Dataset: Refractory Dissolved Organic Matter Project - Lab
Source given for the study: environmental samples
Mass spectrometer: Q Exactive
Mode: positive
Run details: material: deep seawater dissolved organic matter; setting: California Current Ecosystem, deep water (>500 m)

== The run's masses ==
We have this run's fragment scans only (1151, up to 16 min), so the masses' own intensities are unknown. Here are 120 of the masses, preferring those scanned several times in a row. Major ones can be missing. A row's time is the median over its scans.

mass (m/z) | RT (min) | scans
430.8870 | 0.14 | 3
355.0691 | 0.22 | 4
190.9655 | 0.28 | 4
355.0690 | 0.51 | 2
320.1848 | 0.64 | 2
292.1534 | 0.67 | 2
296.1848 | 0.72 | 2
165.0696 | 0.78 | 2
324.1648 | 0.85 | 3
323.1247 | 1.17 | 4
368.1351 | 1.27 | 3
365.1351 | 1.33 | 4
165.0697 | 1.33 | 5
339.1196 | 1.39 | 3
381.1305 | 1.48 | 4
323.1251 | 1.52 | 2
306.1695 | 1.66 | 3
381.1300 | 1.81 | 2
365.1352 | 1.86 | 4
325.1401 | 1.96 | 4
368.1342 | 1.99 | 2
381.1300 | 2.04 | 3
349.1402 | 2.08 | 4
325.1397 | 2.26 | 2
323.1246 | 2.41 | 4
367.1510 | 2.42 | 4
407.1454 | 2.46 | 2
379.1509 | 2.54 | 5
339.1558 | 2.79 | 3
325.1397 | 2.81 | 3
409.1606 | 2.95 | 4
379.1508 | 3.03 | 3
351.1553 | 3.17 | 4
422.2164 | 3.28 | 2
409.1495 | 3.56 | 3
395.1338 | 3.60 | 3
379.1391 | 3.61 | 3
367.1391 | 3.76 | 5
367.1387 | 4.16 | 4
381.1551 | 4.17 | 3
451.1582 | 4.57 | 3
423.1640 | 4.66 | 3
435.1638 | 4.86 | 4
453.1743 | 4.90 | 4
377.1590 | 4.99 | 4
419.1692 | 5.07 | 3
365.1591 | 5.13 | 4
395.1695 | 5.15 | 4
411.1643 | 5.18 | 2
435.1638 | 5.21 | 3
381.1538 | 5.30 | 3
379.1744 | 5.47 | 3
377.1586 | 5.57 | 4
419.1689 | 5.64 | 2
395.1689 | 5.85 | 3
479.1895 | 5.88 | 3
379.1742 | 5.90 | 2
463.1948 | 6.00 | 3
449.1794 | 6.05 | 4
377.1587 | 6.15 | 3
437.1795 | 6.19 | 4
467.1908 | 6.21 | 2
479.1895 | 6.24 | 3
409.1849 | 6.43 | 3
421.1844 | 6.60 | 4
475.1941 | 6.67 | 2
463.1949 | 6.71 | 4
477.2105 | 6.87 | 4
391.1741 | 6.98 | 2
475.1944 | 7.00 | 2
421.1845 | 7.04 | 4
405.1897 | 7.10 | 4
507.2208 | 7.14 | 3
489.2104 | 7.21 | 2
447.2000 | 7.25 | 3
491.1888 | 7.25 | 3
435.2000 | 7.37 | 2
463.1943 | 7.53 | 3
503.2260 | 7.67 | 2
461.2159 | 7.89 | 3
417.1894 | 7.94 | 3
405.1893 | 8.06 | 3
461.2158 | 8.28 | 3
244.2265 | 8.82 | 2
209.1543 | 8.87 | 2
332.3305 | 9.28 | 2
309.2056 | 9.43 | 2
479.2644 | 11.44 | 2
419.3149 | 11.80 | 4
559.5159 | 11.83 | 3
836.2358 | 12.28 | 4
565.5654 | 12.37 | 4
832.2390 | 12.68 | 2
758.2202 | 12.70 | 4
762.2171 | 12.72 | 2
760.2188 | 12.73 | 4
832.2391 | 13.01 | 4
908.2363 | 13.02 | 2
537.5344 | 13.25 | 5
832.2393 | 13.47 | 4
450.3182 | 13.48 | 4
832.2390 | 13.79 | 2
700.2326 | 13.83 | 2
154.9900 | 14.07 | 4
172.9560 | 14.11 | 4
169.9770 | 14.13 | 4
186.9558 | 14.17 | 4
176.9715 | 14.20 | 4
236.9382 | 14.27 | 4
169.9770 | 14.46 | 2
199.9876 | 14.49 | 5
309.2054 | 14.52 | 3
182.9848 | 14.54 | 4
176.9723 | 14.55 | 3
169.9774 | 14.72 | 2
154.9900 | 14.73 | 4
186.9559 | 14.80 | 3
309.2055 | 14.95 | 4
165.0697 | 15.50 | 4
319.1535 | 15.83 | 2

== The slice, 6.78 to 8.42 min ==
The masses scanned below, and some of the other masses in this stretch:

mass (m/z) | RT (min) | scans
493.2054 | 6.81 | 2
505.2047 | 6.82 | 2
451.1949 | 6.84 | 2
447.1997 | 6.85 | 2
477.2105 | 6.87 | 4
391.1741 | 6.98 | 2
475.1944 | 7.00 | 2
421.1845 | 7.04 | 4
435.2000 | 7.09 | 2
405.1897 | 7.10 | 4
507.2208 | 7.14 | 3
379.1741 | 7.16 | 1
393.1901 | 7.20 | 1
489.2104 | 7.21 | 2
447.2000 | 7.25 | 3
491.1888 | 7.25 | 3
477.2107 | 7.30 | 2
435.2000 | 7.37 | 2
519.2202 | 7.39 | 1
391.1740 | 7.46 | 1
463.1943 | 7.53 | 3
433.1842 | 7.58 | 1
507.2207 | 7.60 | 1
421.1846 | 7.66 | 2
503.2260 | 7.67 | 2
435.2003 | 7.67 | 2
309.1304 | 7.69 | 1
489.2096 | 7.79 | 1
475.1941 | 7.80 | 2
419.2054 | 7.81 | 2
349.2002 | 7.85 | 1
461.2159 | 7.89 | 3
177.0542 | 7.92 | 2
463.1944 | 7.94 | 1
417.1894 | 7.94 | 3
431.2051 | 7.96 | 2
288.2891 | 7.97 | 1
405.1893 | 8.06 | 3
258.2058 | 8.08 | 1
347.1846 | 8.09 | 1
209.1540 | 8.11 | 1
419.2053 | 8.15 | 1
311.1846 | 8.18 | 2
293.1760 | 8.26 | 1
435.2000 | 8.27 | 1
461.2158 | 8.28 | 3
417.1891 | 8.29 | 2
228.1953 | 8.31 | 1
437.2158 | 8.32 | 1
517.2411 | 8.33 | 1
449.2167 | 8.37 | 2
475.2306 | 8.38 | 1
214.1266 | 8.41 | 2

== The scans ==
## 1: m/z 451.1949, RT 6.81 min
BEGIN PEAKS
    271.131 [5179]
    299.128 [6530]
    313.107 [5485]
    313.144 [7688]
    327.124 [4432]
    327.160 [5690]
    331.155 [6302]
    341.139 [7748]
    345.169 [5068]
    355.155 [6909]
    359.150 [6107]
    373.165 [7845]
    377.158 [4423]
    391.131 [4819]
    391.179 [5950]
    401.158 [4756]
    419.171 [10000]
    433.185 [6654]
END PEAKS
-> C23H31O9+; most likely C23H30O9 as [M+H]+. No structure assigned.

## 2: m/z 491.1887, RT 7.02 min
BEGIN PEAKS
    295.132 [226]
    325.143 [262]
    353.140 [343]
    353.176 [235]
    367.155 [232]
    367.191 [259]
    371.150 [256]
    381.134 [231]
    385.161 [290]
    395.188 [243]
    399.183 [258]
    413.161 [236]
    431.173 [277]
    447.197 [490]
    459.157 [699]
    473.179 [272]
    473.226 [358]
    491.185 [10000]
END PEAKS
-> Mass differences fit CO2 to 447.197.

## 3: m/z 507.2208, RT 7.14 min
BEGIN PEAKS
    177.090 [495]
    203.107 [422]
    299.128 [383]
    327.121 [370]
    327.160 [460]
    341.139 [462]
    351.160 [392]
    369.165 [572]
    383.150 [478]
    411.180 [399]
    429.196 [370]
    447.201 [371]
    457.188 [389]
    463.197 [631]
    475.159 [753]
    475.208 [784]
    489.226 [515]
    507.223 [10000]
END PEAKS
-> Ion formula probably C26H35O10+. A better scan would help confirm this.

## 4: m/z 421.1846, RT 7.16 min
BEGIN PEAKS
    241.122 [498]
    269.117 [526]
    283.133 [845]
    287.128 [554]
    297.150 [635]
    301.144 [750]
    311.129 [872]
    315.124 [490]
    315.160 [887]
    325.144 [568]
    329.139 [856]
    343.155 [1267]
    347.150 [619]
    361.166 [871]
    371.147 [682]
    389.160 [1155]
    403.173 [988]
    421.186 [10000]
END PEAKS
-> Mass differences fit H2O to 403.173, C6H12O6 to 241.122.

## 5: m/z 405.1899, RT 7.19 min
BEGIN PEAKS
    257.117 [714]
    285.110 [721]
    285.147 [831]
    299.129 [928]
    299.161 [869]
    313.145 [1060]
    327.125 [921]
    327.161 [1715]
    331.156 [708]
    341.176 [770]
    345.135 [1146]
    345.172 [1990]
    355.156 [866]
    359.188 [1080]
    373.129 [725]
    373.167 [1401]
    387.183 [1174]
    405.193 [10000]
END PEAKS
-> Not annotated.

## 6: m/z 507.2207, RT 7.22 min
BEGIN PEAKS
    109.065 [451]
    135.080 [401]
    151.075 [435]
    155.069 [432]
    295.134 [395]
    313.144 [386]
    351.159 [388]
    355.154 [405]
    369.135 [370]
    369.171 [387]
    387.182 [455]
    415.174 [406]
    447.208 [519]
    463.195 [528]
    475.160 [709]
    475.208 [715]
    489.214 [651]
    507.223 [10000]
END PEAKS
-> Ion formula probably C26H35O10+. A better scan would help confirm this.

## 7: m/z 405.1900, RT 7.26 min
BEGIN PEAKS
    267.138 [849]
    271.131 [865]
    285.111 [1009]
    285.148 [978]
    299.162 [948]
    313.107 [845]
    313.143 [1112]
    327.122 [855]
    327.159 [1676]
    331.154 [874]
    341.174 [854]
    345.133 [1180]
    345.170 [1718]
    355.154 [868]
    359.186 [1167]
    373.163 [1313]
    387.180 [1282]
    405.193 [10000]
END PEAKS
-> Mass differences fit CH4O to 373.163, CH2O2 + H2O to 341.174.

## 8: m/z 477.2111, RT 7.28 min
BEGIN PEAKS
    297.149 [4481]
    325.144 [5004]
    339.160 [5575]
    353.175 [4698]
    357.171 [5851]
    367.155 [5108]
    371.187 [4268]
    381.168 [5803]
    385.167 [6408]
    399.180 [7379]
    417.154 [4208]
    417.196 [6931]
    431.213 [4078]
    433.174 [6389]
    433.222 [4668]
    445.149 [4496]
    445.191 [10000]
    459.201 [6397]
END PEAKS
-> Ion formula C25H33O9+; adduct and structure open. A better scan would help confirm this.

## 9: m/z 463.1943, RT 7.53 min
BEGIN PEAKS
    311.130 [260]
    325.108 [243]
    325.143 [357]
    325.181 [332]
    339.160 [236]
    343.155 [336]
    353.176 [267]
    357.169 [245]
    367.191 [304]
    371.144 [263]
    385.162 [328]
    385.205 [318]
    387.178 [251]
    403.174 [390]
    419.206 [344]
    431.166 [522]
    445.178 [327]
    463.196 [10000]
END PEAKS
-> Ion formula probably C24H31O9+. A better scan would help confirm this.

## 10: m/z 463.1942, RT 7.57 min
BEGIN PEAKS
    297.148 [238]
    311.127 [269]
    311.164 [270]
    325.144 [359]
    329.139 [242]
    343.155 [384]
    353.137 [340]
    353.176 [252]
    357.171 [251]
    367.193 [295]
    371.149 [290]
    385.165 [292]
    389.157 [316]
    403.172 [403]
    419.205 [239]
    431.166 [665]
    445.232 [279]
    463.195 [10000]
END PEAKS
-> Ion formula C24H31O9+; adduct and structure open. A better scan would help confirm this.

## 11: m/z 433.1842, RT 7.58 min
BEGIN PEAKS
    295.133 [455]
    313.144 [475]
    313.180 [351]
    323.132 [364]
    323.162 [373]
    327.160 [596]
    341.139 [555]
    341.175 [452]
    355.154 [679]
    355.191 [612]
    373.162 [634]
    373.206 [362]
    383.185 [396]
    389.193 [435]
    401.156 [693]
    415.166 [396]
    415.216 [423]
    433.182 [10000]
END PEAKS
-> Ion formula probably C23H29O8+. A better scan would help confirm this.

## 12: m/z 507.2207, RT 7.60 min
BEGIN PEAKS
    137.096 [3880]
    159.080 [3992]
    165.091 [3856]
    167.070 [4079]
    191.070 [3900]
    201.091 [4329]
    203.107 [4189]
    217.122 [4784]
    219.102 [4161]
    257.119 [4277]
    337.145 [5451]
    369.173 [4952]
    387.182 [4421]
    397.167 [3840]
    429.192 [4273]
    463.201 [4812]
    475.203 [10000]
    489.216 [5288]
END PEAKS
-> Ion formula probably C26H35O10+. A better scan would help confirm this.

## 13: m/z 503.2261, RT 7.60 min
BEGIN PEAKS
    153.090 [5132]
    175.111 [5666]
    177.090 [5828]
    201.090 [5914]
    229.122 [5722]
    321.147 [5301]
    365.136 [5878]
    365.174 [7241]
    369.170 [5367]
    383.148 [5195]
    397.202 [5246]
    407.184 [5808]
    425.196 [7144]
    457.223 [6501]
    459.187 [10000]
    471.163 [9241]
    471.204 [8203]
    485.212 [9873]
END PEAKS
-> Ion formula probably C27H35O9+. A better scan would help confirm this.
Fragment ions:
- 153.090 = C9H13O2+
- 175.111 = C12H15O+
- 177.090 = C11H13O2+
- 201.090 = C13H13O2+
- 229.122 = C15H17O2+
- 321.147 = C21H21O3+ (C6H14O6 lost)
- 383.148 = C22H23O6+ (C5H12O3 lost)
- 407.184 = C25H27O5+
Chance of each structure for C27H34O9 [M+H]+:
- COC(=O)CC1C(C)(C)C2OC34CC2C(=O)C1(C)C3(O)CCC1(C)C(c2ccoc2)OC(=O)CC14O: 10%
- COC(=O)C(O)C1C(C)(C)C2OC34CC2C(=O)C1(C)C3CCC1(C)C(c2ccoc2)OC(=O)CC14O: 4%
- not listed: 86%

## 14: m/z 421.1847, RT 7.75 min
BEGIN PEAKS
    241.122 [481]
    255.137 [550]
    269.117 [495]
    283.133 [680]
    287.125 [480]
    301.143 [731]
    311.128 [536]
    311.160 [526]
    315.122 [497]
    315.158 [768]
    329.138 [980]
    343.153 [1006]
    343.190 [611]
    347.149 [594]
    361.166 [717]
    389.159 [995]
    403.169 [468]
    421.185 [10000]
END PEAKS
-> C22H29O8+; most likely C22H28O8 as [M+H]+. No structure assigned.
Fragment ions:
- 241.122 = C16H17O2+ (C6H12O6 lost)
- 255.137 = C17H19O2+ (C5H10O6 lost)
- 269.117 = C17H17O3+ (C5H12O5 lost)
- 301.143 = C18H21O4+ (C4H8O4 lost)
- 315.122 = C18H19O5+ (C4H10O3 lost)
- 315.158 = C19H23O4+ (C3H6O4 lost)
- 329.138 = C19H21O5+ (C3H8O3 lost)
- 343.153 = C20H23O5+ (C2H6O3 lost)
- 343.190 = C21H27O4+ (CH2O4 lost)
- 389.159 = C21H25O7+ (CH4O lost)
- 421.185 = precursor

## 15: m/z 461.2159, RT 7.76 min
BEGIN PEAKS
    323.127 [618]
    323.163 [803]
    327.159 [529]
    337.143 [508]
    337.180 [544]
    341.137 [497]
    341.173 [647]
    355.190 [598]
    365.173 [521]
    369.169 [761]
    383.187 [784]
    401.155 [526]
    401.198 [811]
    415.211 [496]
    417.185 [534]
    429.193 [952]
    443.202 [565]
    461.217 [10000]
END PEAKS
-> Ion formula probably C25H33O8+.

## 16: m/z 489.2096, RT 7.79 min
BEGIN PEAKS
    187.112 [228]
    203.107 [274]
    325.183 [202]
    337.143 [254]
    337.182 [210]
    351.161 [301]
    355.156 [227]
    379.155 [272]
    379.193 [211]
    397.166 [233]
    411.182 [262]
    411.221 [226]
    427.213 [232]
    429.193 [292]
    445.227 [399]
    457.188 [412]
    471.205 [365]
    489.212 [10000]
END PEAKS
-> Ion formula probably C26H33O9+. A better scan would help confirm this.

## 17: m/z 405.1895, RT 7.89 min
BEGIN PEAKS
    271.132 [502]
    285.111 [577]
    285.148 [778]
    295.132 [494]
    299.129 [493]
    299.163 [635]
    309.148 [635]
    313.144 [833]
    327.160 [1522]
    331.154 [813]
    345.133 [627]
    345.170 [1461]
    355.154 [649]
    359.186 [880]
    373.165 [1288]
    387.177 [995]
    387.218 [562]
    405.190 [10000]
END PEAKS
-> Ion formula probably C22H29O7+. The call may need more than this one scan.

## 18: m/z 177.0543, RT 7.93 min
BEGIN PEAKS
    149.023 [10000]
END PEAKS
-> Tentatively Monoethyl phthalate, CCOC(=O)c1ccccc1C(=O)O (C10H10O4, [M+H-H2O]+).
Fragment ions:
- 149.023 = C8H5O3+ (C2H4 lost)
Chance of each structure for C10H10O4 [M+H-H2O]+:
- Monoethyl phthalate, CCOC(=O)c1ccccc1C(=O)O: 57%
- not listed: 43%

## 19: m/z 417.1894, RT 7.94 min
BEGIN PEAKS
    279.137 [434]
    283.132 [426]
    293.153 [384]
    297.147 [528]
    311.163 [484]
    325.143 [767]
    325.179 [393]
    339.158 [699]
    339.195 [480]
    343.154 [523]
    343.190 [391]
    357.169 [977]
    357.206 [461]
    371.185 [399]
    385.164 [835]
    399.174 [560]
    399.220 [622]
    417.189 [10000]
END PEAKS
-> Ion formula probably C23H29O7+. A better scan would help confirm this.
Fragment ions:
- 279.137 = C19H19O2+ (C4H10O5 lost)
- 283.132 = C18H19O3+ (C5H10O4 lost)
- 293.153 = C20H21O2+ (C3H8O5 lost)
- 297.147 = C19H21O3+ (C4H8O4 lost)
- 311.163 = C20H23O3+ (C3H6O4 lost)
- 325.143 = C20H21O4+ (C3H8O3 lost)
- 325.179 = C21H25O3+ (C2H4O4 lost)
- 339.158 = C21H23O4+ (C2H6O3 lost)
- 339.195 = C22H27O3+ (CH2O4 lost)
- 371.185 = C22H27O5+ (CH2O2 lost)
- 417.189 = precursor

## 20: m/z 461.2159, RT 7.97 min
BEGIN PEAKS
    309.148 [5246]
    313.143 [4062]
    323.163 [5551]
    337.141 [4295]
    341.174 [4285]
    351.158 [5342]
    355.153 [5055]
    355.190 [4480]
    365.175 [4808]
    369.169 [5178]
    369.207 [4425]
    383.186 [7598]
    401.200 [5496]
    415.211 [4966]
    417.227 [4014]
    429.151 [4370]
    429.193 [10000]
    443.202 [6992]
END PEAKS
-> Ion formula probably C25H33O8+.
Fragment ions:
- 309.148 = C20H21O3+ (C5H12O5 lost)
- 323.163 = C21H23O3+ (C4H10O5 lost)
- 341.174 = C21H25O4+ (C4H8O4 lost)
- 351.158 = C22H23O4+
- 355.153 = C21H23O5+ (C4H10O3 lost)
- 355.190 = C22H27O4+ (C3H6O4 lost)
- 369.169 = C22H25O5+ (C3H8O3 lost)
- 415.211 = C24H31O6+ (CH2O2 lost)

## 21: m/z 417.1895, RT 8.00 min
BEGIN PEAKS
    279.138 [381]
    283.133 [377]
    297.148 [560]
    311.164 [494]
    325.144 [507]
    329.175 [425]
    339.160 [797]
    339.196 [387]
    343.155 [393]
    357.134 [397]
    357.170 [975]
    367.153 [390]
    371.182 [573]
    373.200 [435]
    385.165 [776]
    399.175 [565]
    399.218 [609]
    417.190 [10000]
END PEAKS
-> Ion formula probably C23H29O7+. A better scan would help confirm this.

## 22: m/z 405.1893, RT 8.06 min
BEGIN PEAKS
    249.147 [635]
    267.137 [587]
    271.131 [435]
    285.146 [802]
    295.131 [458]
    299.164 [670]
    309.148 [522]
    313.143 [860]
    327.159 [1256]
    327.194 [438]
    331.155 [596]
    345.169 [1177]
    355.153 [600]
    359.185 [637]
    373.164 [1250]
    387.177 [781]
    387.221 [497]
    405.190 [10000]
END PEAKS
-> C22H29O7+; most likely C22H28O7 as [M+H]+. No structure assigned.
Fragment ions:
- 249.147 = C15H21O3+ (C7H8O4 lost)
- 267.137 = C18H19O2+ (C4H10O5 lost)
- 271.131 = C17H19O3+ (C5H10O4 lost)
- 285.146 = C18H21O3+ (C4H8O4 lost)
- 295.131 = C19H19O3+
- 299.164 = C19H23O3+ (C3H6O4 lost)
- 309.148 = C20H21O3+
- 313.143 = C19H21O4+ (C3H8O3 lost)
- 327.194 = C21H27O3+ (CH2O4 lost)
- 355.153 = C21H23O5+
- 405.190 = precursor

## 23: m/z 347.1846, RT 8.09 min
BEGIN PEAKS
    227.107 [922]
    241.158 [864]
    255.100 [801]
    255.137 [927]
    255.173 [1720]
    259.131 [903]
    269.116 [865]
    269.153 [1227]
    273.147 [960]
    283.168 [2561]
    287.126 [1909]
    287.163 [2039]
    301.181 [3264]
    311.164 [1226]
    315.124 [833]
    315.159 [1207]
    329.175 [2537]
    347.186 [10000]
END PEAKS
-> Mass differences fit C2H4O2 to 287.163, CH2O2 + H2O to 283.168.

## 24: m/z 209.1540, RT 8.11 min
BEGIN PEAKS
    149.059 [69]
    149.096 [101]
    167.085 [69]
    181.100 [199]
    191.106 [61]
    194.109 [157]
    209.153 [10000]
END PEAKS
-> Ion formula probably C13H21O2+. A better scan would help confirm this.

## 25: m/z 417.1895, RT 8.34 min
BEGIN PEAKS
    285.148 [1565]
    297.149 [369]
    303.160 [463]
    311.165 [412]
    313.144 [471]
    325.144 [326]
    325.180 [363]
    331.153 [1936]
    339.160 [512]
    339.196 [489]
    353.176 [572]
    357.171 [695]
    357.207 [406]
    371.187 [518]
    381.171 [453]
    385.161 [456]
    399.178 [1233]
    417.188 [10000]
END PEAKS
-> Mass differences fit H2O to 399.178, CH4O to 385.161, C5H8O4 to 285.148.

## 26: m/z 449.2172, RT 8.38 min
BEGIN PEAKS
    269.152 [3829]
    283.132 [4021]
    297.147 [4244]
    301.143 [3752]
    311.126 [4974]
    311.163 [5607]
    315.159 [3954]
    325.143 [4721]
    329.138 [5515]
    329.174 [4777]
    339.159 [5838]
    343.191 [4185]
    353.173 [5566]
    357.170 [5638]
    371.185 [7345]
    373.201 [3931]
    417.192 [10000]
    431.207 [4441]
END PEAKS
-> Ion formula probably C24H33O8+.
Fragment ions:
- 269.152 = C18H21O2+ (C6H12O6 lost)
- 283.132 = C18H19O3+ (C6H14O5 lost)
- 297.147 = C19H21O3+ (C5H12O5 lost)
- 301.143 = C18H21O4+ (C6H12O4 lost)
- 311.163 = C20H23O3+ (C4H10O5 lost)
- 315.159 = C19H23O4+ (C5H10O4 lost)
- 329.138 = C19H21O5+ (C5H12O3 lost)
- 329.174 = C20H25O4+ (C4H8O4 lost)
- 339.159 = C21H23O4+
- 353.173 = C22H25O4+

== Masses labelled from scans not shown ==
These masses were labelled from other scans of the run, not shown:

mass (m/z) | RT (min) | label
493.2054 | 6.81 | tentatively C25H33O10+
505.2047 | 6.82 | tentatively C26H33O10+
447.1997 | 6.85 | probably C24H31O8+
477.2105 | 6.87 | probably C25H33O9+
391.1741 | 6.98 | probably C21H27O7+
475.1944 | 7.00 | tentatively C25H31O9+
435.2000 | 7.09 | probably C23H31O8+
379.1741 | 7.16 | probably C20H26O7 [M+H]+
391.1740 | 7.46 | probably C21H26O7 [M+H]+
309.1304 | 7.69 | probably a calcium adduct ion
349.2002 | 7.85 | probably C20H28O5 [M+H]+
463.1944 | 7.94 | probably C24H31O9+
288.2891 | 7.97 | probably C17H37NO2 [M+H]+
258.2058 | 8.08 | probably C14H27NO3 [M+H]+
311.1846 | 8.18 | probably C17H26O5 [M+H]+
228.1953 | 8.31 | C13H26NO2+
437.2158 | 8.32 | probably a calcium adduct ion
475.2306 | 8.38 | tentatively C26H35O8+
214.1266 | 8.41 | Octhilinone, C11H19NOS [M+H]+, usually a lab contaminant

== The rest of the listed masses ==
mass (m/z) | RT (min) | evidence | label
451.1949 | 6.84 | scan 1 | probably C23H30O9 [M+H]+
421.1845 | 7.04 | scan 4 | not assigned
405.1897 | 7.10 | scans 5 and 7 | not assigned
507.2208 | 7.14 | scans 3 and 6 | tentatively C26H35O10+
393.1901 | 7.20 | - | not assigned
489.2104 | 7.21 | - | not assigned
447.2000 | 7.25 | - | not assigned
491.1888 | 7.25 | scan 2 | not assigned
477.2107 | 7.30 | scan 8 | probably C25H33O9+
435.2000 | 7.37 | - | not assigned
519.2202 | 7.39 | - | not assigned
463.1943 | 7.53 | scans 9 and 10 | tentatively C24H31O9+
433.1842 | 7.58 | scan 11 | tentatively C23H29O8+
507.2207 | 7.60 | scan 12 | tentatively C26H35O10+
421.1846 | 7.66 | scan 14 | probably C22H28O8 [M+H]+
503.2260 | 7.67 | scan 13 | tentatively C27H35O9+
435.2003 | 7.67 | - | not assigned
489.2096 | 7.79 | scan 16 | tentatively C26H33O9+
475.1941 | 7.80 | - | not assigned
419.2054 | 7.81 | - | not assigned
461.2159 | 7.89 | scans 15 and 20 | tentatively C25H33O8+
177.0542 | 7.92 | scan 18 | tentatively Monoethyl phthalate, C10H10O4 [M+H-H2O]+, usually a lab contaminant
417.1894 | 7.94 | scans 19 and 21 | tentatively C23H29O7+
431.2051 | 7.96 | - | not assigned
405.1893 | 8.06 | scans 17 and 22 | probably C22H28O7 [M+H]+
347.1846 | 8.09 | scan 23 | not assigned
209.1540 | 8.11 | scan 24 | tentatively C13H21O2+
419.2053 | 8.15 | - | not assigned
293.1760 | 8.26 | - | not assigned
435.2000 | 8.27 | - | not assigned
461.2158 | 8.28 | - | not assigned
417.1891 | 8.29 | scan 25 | not assigned
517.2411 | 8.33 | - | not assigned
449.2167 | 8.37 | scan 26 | tentatively C24H33O8+